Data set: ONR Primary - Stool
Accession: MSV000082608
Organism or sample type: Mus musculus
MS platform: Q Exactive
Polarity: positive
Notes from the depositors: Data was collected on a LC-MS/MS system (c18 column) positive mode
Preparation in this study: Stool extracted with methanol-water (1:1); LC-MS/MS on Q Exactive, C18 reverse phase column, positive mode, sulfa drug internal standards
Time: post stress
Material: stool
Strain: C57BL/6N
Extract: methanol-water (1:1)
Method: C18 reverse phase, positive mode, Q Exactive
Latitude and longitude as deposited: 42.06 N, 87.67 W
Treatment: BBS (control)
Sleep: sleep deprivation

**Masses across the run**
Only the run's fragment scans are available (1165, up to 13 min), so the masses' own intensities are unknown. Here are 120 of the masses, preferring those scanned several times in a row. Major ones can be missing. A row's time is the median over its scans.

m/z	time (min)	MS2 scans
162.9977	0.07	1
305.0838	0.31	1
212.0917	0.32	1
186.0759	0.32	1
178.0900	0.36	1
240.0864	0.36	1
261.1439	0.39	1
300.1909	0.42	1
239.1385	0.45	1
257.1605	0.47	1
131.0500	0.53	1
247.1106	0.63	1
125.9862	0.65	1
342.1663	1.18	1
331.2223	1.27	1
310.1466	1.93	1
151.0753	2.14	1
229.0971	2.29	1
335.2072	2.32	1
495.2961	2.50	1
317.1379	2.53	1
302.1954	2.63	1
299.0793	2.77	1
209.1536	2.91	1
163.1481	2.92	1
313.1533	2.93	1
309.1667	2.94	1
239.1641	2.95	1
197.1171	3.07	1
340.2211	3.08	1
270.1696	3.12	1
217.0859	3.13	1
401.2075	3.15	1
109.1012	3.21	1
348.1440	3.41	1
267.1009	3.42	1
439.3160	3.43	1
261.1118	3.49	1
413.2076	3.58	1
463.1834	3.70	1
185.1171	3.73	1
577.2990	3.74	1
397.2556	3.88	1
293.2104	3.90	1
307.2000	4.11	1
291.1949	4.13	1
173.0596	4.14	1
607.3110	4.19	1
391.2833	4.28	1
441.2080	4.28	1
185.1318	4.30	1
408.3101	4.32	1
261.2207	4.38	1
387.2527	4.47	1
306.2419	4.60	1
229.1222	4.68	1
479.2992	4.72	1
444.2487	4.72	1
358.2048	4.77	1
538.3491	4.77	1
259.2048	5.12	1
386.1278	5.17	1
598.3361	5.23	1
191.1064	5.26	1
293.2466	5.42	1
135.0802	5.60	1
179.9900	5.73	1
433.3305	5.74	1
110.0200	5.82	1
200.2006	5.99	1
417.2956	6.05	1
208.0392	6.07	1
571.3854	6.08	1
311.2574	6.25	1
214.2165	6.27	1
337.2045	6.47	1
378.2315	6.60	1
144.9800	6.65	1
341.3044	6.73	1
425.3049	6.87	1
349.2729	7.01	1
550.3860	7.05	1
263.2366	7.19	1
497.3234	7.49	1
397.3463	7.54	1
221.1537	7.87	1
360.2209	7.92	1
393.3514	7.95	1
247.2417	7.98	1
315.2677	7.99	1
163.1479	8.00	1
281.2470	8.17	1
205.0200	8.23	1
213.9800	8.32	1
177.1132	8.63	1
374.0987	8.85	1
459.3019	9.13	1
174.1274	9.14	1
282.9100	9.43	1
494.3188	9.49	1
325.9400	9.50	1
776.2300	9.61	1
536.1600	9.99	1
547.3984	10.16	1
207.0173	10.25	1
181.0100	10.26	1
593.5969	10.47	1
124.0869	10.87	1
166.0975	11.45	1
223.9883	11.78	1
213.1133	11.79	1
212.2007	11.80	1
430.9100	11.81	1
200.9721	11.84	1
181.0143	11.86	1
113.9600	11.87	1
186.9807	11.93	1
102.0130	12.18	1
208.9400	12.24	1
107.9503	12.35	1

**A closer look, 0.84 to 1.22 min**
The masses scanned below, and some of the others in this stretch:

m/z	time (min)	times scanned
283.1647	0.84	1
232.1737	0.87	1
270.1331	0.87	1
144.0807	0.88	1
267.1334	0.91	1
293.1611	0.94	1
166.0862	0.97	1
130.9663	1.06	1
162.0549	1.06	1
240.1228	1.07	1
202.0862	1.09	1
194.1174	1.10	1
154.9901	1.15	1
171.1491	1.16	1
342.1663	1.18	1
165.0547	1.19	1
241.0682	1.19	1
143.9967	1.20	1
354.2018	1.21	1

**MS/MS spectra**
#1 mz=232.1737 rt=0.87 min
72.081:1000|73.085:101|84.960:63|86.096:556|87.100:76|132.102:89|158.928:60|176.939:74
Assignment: Tentatively ValylIsoleucine, CCC(C)C(NC(=O)C(N)C(C)C)C(=O)O or a related isomer (C11H22N2O3, [M+H]+). Class: Carboxylic acids and derivatives. The selected precursor is its M+1 isotope peak.

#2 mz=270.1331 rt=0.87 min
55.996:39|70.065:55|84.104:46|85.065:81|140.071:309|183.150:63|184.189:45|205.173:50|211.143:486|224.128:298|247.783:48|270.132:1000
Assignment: Best ion formula, uncertain: C13H20NO5+. A better scan would help confirm this.
Assigned peaks: 270.132 C13H20NO5+ (precursor) | 224.128 C12H18NO3+ (loss of CH2O2) | 140.071 C7H10NO2+ | 85.065 C5H9O+ | 70.065 C4H8N+

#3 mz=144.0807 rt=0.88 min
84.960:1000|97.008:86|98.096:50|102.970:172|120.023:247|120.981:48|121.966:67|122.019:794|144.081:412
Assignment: Best ion formula, uncertain: C10H10N+. The call may need more than this one scan. Some main peaks are unassigned, so the spectrum may be mixed.

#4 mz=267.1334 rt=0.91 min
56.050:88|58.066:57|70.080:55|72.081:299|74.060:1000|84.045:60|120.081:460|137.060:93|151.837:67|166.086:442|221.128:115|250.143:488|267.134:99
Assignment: [M+H]+ of C13H18N2O4; probably H-Thr-Phe-OH, CC(O)C(N)C(=O)NC(Cc1ccccc1)C(=O)O or a near isomer.
Assigned peaks: 267.134 C13H19N2O4+ (precursor) | 221.128 C12H17N2O2+ (loss of CH2O2) | 166.086 C9H12NO2+ | 137.060 C8H9O2+ | 120.081 C8H10N+ | 84.045 C4H6NO+ | 74.060 C3H8NO+ | 72.081 C4H10N+ | 58.066 C3H8N+ | 56.050 C3H6N+

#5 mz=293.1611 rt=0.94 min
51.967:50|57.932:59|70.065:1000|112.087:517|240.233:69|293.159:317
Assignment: Fragments with one fitting formula: 112.087 C5H10N3+, 70.065 C4H8N+. Possible markers: 70.065 (proline immonium). Candidate ion formulas, none certain: C14H21N4O3+ 0.08. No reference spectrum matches.

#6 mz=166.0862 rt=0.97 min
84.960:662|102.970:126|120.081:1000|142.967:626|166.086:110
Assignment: Tentatively Phenylalanine, NC(Cc1ccccc1)C(=O)O or a related isomer (C9H11NO2, [M+H]+). Some main peaks are unassigned, so the spectrum may be mixed.

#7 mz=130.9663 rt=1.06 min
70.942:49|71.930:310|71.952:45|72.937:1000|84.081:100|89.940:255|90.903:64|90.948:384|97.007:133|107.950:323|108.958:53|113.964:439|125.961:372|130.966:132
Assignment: Reads as inorganic or metal-containing ion.

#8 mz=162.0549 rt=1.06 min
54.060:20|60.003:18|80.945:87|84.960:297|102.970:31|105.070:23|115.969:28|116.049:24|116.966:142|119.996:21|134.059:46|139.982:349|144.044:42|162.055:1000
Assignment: Reads as magnesium adduct ion (MgC3H12N3OS+).

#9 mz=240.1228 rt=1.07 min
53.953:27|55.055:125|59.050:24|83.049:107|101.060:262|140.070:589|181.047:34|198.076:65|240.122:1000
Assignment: Likely formula C12H17NO4 ([M+H]+, ion C12H18NO4+). A better scan would help confirm this.
Assigned peaks: 240.122 C12H18NO4+ (precursor) | 198.076 C9H12NO4+ (loss of C3H6) | 140.070 C7H10NO2+ | 101.060 C5H9O2+ | 83.049 C5H7O+ | 59.050 C3H7O+ | 55.055 C4H7+

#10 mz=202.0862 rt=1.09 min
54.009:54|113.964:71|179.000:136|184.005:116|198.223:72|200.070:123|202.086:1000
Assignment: Best ion formula, uncertain: C12H12NO2+. A better scan would help confirm this.

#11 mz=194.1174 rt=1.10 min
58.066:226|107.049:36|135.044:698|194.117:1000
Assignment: Likely formula C11H16NO2 ([M]+, ion C11H16NO2+).
Assigned peaks: 194.117 C11H16NO2+ (precursor) | 135.044 C8H7O2+ (loss of C3H9N) | 107.049 C7H7O+ (loss of C4H9NO) | 58.066 C3H8N+
Structure candidates for C11H16NO2 [M]+, most likely first: (4-carboxyphenyl)methyl-trimethylazanium, C[N+](C)(C)Cc1ccc(C(=O)O)cc1 (0.50) | (3-carboxyphenyl)methyl-trimethylazanium, C[N+](C)(C)Cc1cccc(C(=O)O)c1 (0.06) | not listed (0.44)

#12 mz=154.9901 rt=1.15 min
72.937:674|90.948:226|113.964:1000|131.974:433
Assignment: Reads as inorganic or metal-containing ion.

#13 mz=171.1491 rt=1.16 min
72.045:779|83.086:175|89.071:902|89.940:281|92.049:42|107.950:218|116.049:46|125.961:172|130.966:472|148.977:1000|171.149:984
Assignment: Best ion formula, uncertain: C9H19N2O+.

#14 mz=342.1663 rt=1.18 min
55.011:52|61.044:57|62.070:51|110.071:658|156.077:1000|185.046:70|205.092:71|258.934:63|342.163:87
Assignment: Best ion formula, uncertain: C15H24N3O6+. A better scan would help confirm this.
Assigned peaks: 342.163 C15H24N3O6+ (precursor) | 156.077 C6H10N3O2+ | 110.071 C5H8N3+

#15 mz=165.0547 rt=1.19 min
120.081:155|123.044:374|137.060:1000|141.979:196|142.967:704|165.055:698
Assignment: Losses from the precursor: CO to 137.060, C2H2O to 123.044. Fragments with one fitting formula: 123.044 C7H7O2+. No confident formula. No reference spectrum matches.

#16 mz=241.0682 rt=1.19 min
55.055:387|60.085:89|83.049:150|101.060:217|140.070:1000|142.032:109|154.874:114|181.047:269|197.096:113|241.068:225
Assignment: Best ion formula, uncertain: C9H14NaO6+. A better scan would help confirm this.

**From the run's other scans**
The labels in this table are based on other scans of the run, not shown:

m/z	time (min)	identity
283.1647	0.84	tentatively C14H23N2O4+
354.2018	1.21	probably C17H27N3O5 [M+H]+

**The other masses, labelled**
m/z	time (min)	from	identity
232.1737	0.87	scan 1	perhaps an isotope peak of C11H23N2O3+
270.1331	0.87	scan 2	tentatively C13H20NO5+
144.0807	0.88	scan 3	tentatively C10H10N+ (the spectrum may be mixed)
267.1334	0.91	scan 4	likely H-Thr-Phe-OH or an isomer, C13H18N2O4 [M+H]+
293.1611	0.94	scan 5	unlabelled
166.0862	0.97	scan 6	tentatively Phenylalanine or an isomer, C9H11NO2 [M+H]+ (the spectrum may be mixed)
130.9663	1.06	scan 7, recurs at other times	probably an inorganic or metal-containing ion (perhaps background, or a peak's tail)
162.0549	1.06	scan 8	probably a magnesium adduct ion
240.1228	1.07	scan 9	probably C12H17NO4 [M+H]+
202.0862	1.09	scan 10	tentatively C12H12NO2+
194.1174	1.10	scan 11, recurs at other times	probably C11H16NO2 [M]+ (perhaps background, or a peak's tail)
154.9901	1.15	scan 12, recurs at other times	probably an inorganic or metal-containing ion (perhaps background, or a peak's tail)
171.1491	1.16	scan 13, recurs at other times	tentatively C9H19N2O+ (perhaps background, or a peak's tail)
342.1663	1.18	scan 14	tentatively C15H24N3O6+
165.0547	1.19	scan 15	unlabelled
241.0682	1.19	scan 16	tentatively C9H14NaO6+
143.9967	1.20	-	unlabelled